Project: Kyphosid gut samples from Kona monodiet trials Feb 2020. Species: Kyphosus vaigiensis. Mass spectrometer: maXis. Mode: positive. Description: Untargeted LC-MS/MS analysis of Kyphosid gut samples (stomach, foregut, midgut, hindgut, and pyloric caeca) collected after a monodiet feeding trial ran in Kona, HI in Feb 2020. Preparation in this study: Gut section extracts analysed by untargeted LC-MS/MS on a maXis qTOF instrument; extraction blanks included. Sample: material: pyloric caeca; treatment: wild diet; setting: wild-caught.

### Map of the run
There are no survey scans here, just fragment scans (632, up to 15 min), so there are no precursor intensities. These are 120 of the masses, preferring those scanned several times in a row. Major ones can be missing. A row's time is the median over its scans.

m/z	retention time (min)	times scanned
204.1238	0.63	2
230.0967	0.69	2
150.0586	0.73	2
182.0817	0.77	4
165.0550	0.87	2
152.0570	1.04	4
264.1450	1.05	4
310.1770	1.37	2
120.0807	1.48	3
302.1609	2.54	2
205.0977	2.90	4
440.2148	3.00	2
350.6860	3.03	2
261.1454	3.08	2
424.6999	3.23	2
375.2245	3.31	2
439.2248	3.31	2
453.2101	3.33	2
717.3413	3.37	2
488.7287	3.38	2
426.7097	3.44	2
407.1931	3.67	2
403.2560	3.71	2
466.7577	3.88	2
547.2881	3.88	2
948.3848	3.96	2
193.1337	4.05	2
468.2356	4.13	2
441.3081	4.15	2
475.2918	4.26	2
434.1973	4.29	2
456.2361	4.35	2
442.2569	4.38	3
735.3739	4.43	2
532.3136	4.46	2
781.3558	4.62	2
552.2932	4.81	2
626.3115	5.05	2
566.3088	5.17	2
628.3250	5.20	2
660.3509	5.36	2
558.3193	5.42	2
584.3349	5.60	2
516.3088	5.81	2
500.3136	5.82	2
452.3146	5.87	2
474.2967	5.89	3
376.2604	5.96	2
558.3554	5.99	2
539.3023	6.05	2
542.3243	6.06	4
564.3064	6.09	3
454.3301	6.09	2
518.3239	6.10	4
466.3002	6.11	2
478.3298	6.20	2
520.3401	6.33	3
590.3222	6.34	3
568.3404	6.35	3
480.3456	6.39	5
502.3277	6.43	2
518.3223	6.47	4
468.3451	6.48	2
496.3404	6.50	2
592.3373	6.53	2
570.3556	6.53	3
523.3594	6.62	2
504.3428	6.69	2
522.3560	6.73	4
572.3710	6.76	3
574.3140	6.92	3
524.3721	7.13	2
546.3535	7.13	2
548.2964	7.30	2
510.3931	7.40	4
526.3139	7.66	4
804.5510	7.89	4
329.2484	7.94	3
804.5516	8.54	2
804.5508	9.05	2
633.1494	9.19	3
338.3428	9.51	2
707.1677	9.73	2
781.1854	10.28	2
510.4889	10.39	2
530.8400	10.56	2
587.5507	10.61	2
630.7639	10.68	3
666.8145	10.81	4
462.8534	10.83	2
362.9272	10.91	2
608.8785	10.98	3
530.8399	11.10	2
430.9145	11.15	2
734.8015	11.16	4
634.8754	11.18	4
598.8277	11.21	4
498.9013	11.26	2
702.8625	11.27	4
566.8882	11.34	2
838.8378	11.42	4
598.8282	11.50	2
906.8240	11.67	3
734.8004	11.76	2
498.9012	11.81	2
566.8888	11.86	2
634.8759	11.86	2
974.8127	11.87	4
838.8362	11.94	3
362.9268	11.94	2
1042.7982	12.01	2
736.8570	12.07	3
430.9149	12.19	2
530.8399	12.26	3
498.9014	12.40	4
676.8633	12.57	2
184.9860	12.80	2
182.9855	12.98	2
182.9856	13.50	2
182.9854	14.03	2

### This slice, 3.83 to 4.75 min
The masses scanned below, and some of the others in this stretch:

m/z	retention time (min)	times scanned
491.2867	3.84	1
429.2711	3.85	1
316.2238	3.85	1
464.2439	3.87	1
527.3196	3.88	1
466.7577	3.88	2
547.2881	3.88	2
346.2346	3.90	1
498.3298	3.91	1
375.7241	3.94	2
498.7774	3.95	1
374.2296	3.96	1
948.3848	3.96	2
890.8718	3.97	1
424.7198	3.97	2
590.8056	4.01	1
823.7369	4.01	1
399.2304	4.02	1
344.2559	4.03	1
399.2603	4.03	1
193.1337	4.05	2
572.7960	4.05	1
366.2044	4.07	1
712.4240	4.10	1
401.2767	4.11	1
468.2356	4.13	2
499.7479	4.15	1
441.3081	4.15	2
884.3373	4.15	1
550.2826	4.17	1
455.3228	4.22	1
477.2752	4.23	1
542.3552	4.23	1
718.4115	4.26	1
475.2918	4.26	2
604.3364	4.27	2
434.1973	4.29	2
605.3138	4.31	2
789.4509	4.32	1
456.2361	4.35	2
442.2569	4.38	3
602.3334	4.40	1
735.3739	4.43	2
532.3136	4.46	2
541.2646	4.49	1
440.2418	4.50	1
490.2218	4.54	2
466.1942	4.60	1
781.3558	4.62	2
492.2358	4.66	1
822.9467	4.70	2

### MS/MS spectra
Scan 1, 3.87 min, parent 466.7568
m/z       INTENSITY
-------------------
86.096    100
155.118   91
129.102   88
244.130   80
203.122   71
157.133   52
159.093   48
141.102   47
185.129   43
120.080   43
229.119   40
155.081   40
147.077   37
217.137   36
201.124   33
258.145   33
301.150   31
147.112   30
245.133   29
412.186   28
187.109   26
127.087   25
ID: Fragments with one fitting formula: 155.118 C8H15N2O+, 147.112 C6H15N2O2+, 141.102 C7H13N2O+, 129.102 C6H13N2O+, 127.087 C6H11N2O+, 120.080 C8H10N+, 86.096 C5H12N+. No formula scored well. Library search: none.

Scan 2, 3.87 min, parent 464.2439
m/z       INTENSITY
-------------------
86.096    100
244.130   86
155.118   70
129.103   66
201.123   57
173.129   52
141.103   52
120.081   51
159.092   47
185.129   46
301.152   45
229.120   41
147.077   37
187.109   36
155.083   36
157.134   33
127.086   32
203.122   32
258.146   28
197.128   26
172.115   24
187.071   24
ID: Fragments with one fitting formula: 157.134 C8H17N2O+, 141.103 C7H13N2O+, 129.103 C6H13N2O+, 120.081 C8H10N+, 86.096 C5H12N+. No formula scored well. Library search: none.

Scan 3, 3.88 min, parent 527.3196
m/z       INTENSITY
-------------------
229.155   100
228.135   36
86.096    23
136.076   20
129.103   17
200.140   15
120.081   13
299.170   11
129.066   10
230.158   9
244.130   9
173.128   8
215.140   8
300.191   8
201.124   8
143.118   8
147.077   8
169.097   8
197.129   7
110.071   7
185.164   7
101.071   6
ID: C24H43N6O7+; most likely C24H42N6O7 as [M+H]+. No structure assigned.
Peak formulas, by exact mass: 86.096 C5H12N+; 101.071 C4H9N2O+; 110.071 C5H8N3+; 120.081 C8H10N+; 129.066 C5H9N2O2+; 129.103 C6H13N2O+; 136.076 C8H10NO+; 143.118 C7H15N2O+; 147.077 C5H11N2O3+; 169.097 C8H13N2O2+; 173.128 C8H17N2O2+; 185.164 C10H21N2O+; 197.129 C10H17N2O2+; 201.124 C9H17N2O3+; 215.140 C10H19N2O3+; 229.155 C11H21N2O3+; 299.170 C13H23N4O4+; 300.191 C14H26N3O4+

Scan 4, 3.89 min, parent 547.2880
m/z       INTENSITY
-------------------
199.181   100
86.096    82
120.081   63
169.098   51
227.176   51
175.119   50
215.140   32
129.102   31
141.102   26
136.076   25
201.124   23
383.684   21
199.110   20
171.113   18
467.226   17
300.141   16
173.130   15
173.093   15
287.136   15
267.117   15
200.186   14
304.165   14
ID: Fragments with one fitting formula: 136.076 C8H10NO+, 129.102 C6H13N2O+, 120.081 C8H10N+, 86.096 C5H12N+. No formula scored well. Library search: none.

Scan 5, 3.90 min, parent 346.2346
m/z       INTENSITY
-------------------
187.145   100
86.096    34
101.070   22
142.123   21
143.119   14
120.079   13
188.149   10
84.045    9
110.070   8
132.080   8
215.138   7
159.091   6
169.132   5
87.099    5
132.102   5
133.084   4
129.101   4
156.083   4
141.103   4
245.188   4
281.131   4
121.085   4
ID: C16H32N3O5+; most likely C16H31N3O5 as [M+H]+. No structure assigned. Likely class: Polypeptides.
Peak formulas, by exact mass: 84.045 C4H6NO+; 86.096 C5H12N+; 101.070 C4H9N2O+; 110.070 C5H8N3+; 132.080 C9H10N+; 132.102 C6H14NO2+; 142.123 C8H16NO+; 159.091 C10H11N2+; 169.132 C9H17N2O+; 187.145 C9H19N2O2+; 215.138 C10H19N2O3+
Possible structures for C16H31N3O5 [M+H]+ (probability): Thr-Ile-Leu, CCC(C)C(NC(=O)C(N)C(C)O)C(=O)NC(CC(C)C)C(=O)O (10%); Thr-Ile-Ile, CCC(C)C(NC(=O)C(NC(=O)C(N)C(C)O)C(C)CC)C(=O)O (8%); Thr-Leu-Ile, CCC(C)C(NC(=O)C(CC(C)C)NC(=O)C(N)C(C)O)C(=O)O (5%); Thr-Leu-Leu, CC(C)CC(NC(=O)C(CC(C)C)NC(=O)C(N)C(C)O)C(=O)O (4%); none of these (73%)

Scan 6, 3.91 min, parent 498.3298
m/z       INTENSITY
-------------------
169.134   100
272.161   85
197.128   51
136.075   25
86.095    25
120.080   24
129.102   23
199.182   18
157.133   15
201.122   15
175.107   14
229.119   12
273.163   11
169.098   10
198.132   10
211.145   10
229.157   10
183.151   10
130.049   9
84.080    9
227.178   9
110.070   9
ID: Tentative composition C24H44N5O6+.
Peak formulas, by exact mass: 84.080 C5H10N+; 86.095 C5H12N+; 110.070 C5H8N3+; 120.080 C8H10N+; 129.102 C6H13N2O+; 130.049 C5H8NO3+; 136.075 C8H10NO+; 157.133 C8H17N2O+; 169.098 C8H13N2O2+; 169.134 C9H17N2O+; 175.107 C7H15N2O3+; 197.128 C10H17N2O2+; 211.145 C11H19N2O2+; 227.178 C17H23+; 229.119 C10H17N2O4+

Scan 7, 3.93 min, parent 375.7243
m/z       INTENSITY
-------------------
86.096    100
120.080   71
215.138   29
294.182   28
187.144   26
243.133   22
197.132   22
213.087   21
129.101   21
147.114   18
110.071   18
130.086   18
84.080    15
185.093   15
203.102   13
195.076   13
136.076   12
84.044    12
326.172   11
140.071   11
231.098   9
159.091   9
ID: Fragments with one fitting formula: 159.091 C10H11N2+, 140.071 C7H10NO2+, 120.080 C8H10N+, 86.096 C5H12N+, 84.080 C5H10N+, 84.044 C4H6NO+. No formula scored well. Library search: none.

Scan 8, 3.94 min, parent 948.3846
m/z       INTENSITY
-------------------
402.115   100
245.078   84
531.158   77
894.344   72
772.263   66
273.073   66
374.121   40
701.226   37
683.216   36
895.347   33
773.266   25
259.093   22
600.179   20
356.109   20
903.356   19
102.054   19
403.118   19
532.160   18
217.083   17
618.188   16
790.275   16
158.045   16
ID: Neutral losses: CH3NO to 903.356. Fragments with one fitting formula: 102.054 C4H8NO2+. No formula scored well. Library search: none.

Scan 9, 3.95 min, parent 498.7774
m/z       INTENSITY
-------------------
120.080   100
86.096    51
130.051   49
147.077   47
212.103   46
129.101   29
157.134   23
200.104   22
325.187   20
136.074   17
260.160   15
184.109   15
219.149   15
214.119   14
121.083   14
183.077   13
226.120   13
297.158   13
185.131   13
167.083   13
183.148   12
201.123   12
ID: Fragments with one fitting formula: 120.080 C8H10N+, 86.096 C5H12N+. No formula scored well. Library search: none.

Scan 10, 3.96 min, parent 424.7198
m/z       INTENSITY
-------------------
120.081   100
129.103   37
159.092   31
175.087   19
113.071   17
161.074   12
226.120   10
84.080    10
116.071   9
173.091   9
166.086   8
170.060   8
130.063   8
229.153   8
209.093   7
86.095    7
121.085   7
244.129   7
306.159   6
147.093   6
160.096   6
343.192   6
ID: Fragments with one fitting formula: 173.091 C7H13N2O3+, 129.103 C6H13N2O+, 120.081 C8H10N+, 116.071 C5H10NO2+, 113.071 C5H9N2O+, 84.080 C5H10N+. No formula scored well. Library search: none.

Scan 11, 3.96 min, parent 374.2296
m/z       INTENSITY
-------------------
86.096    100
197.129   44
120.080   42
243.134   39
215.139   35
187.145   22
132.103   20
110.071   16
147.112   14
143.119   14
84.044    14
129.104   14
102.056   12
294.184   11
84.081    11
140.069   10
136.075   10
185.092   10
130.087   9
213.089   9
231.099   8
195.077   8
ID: C17H32N3O6+; most likely C17H31N3O6 as [M+H]+. No structure assigned.
Peak formulas, by exact mass: 84.044 C4H6NO+; 84.081 C5H10N+; 86.096 C5H12N+; 110.071 C5H8N3+; 120.080 C8H10N+; 130.087 C6H12NO2+; 136.075 C8H10NO+; 147.112 C6H15N2O2+; 185.092 C8H13N2O3+; 197.129 C10H17N2O2+; 215.139 C10H19N2O3+; 243.134 C11H19N2O4+
Possible structures for C17H31N3O6 [M+H]+ (probability): Ile-Glu-Ile, CCC(C)C(N)C(=O)NC(CCC(=O)O)C(=O)NC(C(=O)O)C(C)CC (10%); Ile-Glu-Leu, CCC(C)C(N)C(=O)NC(CCC(=O)O)C(=O)NC(CC(C)C)C(=O)O (10%); Leu-Glu-Leu, CC(C)CC(N)C(=O)NC(CCC(=O)O)C(=O)NC(CC(C)C)C(=O)O (9%); Leu-Glu-Ile, CCC(C)C(NC(=O)C(CCC(=O)O)NC(=O)C(N)CC(C)C)C(=O)O (8%); Glu-Ile-Leu, CCC(C)C(NC(=O)C(N)CCC(=O)O)C(=O)NC(CC(C)C)C(=O)O (6%); none of these (57%)

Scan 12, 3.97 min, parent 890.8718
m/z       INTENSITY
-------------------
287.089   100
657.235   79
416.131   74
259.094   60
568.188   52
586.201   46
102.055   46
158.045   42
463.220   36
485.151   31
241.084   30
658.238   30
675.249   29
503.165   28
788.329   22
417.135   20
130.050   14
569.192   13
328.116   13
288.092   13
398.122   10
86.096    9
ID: Fragments with one fitting formula: 130.050 C5H8NO3+, 102.055 C4H8NO2+, 86.096 C5H12N+. No formula scored well. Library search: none.

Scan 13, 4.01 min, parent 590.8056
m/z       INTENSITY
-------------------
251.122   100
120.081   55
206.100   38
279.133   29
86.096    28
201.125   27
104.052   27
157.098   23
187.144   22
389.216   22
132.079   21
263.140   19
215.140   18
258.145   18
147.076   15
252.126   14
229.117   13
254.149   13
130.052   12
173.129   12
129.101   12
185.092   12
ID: Fragments with one fitting formula: 120.081 C8H10N+, 86.096 C5H12N+. No formula scored well. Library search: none.

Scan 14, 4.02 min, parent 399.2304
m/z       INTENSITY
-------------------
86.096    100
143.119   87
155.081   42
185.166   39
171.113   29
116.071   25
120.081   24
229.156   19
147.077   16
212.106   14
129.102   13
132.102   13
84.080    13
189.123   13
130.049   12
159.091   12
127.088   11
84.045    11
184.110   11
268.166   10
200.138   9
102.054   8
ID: Fragments with one fitting formula: 159.091 C10H11N2+, 132.102 C6H14NO2+, 130.049 C5H8NO3+, 129.102 C6H13N2O+, 120.081 C8H10N+, 116.071 C5H10NO2+, 102.054 C4H8NO2+, 86.096 C5H12N+, 84.080 C5H10N+, 84.045 C4H6NO+. No formula scored well. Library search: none.

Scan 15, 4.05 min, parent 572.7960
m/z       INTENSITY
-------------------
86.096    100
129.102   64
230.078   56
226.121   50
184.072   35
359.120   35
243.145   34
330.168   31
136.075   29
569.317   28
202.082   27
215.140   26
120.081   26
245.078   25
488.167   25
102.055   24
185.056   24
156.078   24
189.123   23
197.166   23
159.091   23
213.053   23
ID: Fragments with one fitting formula: 159.091 C10H11N2+, 120.081 C8H10N+, 102.055 C4H8NO2+, 86.096 C5H12N+. No formula scored well. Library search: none.

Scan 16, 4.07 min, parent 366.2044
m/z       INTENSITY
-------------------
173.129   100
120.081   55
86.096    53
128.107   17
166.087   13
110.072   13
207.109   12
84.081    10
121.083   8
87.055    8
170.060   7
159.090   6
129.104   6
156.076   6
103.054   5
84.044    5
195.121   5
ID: Tentatively Ser-Leu-Phe, CC(C)CC(NC(=O)C(N)CO)C(=O)NC(Cc1ccccc1)C(=O)O or a related isomer (C18H27N3O5, [M+H]+). Likely class: Polypeptides.
Peak formulas, by exact mass: 84.044 C4H6NO+; 84.081 C5H10N+; 86.096 C5H12N+; 87.055 C3H7N2O+; 103.054 C8H7+; 120.081 C8H10N+; 128.107 C7H14NO+; 156.076 C6H10N3O2+; 166.087 C9H12NO2+; 170.060 C11H8NO+; 173.129 C8H17N2O2+
Possible structures for C18H27N3O5 [M+H]+ (probability): Ser-Leu-Phe, CC(C)CC(NC(=O)C(N)CO)C(=O)NC(Cc1ccccc1)C(=O)O (26%); Ser-Ile-Phe, CCC(C)C(NC(=O)C(N)CO)C(=O)NC(Cc1ccccc1)C(=O)O (7%); none of these (67%)

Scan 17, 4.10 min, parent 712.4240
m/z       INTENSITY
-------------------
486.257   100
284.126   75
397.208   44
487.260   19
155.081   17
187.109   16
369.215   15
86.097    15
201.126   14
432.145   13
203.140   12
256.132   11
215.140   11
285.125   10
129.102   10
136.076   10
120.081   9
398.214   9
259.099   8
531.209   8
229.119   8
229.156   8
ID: C33H58N7O10+; most likely C33H57N7O10 as [M+H]+. No structure assigned.
Peak formulas, by exact mass: 86.097 C5H12N+; 120.081 C8H10N+; 129.102 C6H13N2O+; 136.076 C8H10NO+; 155.081 C7H11N2O2+; 187.109 C8H15N2O3+; 201.126 C14H17O+; 203.140 C12H17N3+•; 215.140 C13H17N3+•; 256.132 C16H18NO2+; 285.125 C19H15N3+•; 369.215 C22H29N2O3+; 432.145 C14H22N7O9+; 486.257 C21H36N5O8+

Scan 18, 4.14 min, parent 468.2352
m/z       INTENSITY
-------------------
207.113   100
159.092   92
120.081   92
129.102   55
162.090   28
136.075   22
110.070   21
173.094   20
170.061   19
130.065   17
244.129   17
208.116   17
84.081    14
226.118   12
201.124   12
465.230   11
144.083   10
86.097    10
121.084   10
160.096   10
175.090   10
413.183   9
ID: Fragments with one fitting formula: 130.065 C9H8N+, 129.102 C6H13N2O+, 120.081 C8H10N+, 86.097 C5H12N+, 84.081 C5H10N+. No formula scored well. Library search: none.

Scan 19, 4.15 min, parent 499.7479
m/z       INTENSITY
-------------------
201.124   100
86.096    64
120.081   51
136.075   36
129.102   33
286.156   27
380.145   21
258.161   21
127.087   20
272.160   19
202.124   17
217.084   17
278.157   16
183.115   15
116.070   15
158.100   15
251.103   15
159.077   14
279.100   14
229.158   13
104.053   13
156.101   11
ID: Fragments with one fitting formula: 129.102 C6H13N2O+, 127.087 C6H11N2O+, 120.081 C8H10N+, 116.070 C5H10NO2+, 86.096 C5H12N+. No formula scored well. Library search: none.

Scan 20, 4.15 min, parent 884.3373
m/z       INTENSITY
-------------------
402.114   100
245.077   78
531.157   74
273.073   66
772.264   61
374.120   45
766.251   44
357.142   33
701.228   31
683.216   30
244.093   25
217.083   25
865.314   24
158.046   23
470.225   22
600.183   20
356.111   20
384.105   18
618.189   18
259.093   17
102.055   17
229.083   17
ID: Fragments with one fitting formula: 102.055 C4H8NO2+. No formula scored well. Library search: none.

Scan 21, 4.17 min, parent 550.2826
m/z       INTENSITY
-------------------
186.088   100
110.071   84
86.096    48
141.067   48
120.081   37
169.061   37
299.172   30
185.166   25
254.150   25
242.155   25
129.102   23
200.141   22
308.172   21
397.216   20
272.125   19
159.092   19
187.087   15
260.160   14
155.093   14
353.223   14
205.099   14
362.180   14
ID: Fragments with one fitting formula: 159.092 C10H11N2+, 129.102 C6H13N2O+, 120.081 C8H10N+, 86.096 C5H12N+. No formula scored well. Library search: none.

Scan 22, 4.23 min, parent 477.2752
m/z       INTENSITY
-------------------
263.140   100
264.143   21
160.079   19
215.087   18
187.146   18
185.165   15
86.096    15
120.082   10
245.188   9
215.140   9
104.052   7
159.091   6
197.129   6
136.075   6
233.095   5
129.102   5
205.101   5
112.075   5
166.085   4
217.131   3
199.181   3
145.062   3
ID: Fragments with one fitting formula: 159.091 C10H11N2+, 129.102 C6H13N2O+, 86.096 C5H12N+. No formula scored well. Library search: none.

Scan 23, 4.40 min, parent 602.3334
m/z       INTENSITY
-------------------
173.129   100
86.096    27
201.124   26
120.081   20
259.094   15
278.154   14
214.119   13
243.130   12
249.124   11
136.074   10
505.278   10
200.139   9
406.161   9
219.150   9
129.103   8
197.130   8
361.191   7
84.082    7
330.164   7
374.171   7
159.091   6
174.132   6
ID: Fragments with one fitting formula: 159.091 C10H11N2+, 120.081 C8H10N+, 86.096 C5H12N+, 84.082 C5H10N+. No formula scored well. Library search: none.

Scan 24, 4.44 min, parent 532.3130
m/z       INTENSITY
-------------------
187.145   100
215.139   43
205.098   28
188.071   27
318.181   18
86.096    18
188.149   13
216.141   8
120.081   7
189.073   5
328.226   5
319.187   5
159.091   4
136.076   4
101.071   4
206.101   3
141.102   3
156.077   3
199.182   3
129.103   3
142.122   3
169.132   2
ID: Fragments with one fitting formula: 120.081 C8H10N+, 86.096 C5H12N+. No formula scored well. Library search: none.

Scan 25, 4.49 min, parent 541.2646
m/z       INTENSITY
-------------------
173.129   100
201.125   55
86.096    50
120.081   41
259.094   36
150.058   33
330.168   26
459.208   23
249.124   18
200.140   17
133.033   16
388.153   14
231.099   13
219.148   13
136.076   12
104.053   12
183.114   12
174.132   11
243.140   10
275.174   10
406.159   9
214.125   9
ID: C28H37N4O7+; most likely C28H36N4O7 as [M+H]+. No structure assigned. This scan alone may not settle the call.
Peak formulas, by exact mass: 86.096 C5H12N+; 120.081 C8H10N+; 136.076 C8H10NO+; 201.125 C12H15N3+•; 219.148 C13H19N2O+; 231.099 C12H13N3O2+•; 249.124 C13H17N2O3+; 259.094 C13H13N3O3+•; 275.174 C16H23N2O2+; 388.153 C21H24O7+•; 406.159 C19H24N3O7+
Possible structures for C28H36N4O7 [M+H]+ (probability): CC(C)CC(N)C(=O)NC(CC(=O)O)C(=O)NC(Cc1ccccc1)C(=O)NC(Cc1ccccc1)C(=O)O (in silico) (12%); none of these (88%)

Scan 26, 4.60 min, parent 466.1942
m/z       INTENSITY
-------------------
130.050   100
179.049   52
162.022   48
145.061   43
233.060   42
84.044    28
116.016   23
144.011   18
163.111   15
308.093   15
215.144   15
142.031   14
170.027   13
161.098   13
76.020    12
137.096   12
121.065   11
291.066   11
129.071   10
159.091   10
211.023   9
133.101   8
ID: Fragments with one fitting formula: 159.091 C10H11N2+, 133.101 C10H13+, 130.050 C5H8NO3+, 121.065 C8H9O+, 84.044 C4H6NO+. No formula scored well. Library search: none.

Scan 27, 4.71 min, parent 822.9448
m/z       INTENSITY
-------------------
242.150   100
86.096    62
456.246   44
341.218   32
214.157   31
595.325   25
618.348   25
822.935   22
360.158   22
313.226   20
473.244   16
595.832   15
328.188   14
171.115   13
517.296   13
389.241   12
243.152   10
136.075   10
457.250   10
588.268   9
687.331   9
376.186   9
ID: Fragments with one fitting formula: 86.096 C5H12N+. No formula scored well. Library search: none.

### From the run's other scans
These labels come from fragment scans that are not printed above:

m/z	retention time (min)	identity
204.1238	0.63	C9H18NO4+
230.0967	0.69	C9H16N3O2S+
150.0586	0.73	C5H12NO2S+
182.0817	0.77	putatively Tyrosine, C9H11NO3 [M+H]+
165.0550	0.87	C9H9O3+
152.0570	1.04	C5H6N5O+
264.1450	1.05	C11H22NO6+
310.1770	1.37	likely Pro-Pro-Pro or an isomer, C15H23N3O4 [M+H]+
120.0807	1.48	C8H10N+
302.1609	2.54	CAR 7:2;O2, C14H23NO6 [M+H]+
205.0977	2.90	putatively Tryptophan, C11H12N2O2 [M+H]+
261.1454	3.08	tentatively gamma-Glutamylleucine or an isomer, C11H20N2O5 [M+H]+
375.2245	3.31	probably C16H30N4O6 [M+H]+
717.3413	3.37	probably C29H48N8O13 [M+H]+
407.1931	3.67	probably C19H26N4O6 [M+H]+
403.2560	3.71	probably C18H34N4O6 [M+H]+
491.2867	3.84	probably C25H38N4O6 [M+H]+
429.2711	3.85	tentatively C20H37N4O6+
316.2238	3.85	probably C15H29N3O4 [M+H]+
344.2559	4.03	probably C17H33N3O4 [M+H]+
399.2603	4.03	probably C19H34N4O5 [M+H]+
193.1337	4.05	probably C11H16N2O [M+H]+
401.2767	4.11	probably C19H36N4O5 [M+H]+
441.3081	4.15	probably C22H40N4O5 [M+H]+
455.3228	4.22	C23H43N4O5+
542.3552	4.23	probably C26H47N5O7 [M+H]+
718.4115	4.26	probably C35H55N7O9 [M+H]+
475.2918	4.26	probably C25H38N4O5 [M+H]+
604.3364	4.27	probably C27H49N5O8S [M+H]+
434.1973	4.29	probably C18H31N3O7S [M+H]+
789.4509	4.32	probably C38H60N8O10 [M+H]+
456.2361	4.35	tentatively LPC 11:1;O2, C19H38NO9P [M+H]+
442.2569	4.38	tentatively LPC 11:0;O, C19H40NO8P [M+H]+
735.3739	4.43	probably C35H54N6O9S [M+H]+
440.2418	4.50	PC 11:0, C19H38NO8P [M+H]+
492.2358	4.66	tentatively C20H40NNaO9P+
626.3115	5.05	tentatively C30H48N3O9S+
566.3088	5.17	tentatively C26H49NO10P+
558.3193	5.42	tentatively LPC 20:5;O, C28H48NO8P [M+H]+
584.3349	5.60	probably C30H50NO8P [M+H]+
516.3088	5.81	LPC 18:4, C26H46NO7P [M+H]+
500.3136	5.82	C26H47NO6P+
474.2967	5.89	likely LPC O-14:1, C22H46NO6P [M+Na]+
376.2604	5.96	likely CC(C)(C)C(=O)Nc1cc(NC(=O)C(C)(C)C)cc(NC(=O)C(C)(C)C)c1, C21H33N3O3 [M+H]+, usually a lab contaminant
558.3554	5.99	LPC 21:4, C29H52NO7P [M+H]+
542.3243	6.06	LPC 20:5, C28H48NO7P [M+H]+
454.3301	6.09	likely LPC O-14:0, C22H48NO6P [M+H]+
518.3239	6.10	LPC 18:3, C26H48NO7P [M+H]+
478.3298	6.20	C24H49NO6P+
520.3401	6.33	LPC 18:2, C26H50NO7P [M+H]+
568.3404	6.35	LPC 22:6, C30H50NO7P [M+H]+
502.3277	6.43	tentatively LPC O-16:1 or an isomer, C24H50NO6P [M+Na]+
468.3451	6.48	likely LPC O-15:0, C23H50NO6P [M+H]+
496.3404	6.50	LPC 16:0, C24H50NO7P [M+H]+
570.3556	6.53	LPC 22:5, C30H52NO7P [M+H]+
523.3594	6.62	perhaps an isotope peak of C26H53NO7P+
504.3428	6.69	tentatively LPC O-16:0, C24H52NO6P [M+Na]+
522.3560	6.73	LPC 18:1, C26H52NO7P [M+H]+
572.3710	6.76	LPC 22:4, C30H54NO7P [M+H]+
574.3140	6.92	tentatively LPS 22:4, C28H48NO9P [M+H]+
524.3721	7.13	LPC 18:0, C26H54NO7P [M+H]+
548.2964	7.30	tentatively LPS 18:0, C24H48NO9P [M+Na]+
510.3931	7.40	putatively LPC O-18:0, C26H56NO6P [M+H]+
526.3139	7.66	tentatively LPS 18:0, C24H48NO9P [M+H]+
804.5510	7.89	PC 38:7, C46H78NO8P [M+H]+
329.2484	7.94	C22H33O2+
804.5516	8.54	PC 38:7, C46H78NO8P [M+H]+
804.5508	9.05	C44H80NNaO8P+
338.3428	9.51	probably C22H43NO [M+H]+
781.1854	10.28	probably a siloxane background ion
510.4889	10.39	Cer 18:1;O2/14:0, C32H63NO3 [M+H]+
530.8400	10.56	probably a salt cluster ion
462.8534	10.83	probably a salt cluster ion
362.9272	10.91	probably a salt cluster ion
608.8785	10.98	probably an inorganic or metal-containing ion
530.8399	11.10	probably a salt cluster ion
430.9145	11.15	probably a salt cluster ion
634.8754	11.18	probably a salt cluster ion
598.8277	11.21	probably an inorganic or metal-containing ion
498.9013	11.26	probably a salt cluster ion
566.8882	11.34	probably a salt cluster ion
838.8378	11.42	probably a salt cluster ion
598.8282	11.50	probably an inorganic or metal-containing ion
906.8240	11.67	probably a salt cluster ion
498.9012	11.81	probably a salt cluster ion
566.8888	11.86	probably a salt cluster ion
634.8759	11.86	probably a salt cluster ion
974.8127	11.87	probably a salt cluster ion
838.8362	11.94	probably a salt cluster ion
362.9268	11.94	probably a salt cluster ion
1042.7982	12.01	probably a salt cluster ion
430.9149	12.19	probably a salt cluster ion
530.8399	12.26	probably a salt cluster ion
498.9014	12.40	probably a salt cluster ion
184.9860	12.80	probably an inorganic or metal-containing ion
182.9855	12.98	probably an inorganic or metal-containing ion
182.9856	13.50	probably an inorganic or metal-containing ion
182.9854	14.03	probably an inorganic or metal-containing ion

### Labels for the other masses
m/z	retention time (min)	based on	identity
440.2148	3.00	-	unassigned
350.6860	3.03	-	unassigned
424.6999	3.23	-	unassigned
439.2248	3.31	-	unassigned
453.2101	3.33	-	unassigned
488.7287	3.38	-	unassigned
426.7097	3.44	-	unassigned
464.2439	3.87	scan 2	unassigned
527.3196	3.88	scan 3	probably C24H42N6O7 [M+H]+
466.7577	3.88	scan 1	unassigned
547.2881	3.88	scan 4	unassigned
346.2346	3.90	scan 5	probably C16H31N3O5 [M+H]+
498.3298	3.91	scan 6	tentatively C24H44N5O6+
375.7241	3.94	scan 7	unassigned
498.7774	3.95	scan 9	unassigned
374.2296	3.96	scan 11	probably C17H31N3O6 [M+H]+
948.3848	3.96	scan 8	unassigned
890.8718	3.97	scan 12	unassigned
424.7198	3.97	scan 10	unassigned
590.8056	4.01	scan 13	unassigned
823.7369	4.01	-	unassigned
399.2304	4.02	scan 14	unassigned
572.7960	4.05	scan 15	unassigned
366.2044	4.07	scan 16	tentatively Ser-Leu-Phe or an isomer, C18H27N3O5 [M+H]+
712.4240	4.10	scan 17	probably C33H57N7O10 [M+H]+
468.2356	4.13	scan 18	unassigned
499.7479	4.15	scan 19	unassigned
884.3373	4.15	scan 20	unassigned
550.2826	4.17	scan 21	unassigned
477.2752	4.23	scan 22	unassigned
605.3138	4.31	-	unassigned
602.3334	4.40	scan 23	unassigned
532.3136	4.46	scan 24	unassigned
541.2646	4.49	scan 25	probably C28H36N4O7 [M+H]+
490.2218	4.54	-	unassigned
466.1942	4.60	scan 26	unassigned
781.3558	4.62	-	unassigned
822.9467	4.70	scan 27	unassigned
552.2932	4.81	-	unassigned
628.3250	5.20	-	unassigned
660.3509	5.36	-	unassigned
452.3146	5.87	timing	probably [M+H]+ of the molecule that gives 474.2967 (likely LPC O-14:1)
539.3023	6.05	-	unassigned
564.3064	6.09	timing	probably [M+Na]+ of the molecule that gives 542.3243 (LPC 20:5)
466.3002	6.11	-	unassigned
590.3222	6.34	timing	probably [M+Na]+ of the molecule that gives 568.3404 (LPC 22:6)
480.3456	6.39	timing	probably [M+H]+ of the molecule that gives 502.3277 (tentatively LPC O-16:1 or an isomer)
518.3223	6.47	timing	probably [M+Na]+ of the molecule that gives 496.3404 (LPC 16:0)
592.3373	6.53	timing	probably [M+Na]+ of the molecule that gives 570.3556 (LPC 22:5)
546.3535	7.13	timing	probably [M+Na]+ of the molecule that gives 524.3721 (LPC 18:0)
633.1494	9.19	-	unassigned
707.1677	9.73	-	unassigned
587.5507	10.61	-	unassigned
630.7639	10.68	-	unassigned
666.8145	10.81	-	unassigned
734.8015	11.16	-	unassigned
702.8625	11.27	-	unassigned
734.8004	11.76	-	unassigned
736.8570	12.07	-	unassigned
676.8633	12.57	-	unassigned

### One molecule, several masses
- At 5.89 min, 2 masses probably come from one molecule, likely LPC O-14:1 (C22H46NO6P): 474.2967 [M+Na]+ and 452.3146 [M+H]+.
- At 6.06 min, 2 masses probably come from one molecule, LPC 20:5 (C28H48NO7P): 542.3243 [M+H]+ and 564.3064 [M+Na]+.
- At 6.35 min, 2 masses probably come from one molecule, LPC 22:6 (C30H50NO7P): 568.3404 [M+H]+ and 590.3222 [M+Na]+.
- At 6.43 min, 2 masses probably come from one molecule, tentatively LPC O-16:1 or an isomer (C24H50NO6P): 502.3277 [M+Na]+ and 480.3456 [M+H]+.
- At 6.50 min, 2 masses probably come from one molecule, LPC 16:0 (C24H50NO7P): 496.3404 [M+H]+ and 518.3223 [M+Na]+.
- At 6.53 min, 2 masses probably come from one molecule, LPC 22:5 (C30H52NO7P): 570.3556 [M+H]+ and 592.3373 [M+Na]+.
- At 7.13 min, 2 masses probably come from one molecule, LPC 18:0 (C26H54NO7P): 524.3721 [M+H]+ and 546.3535 [M+Na]+.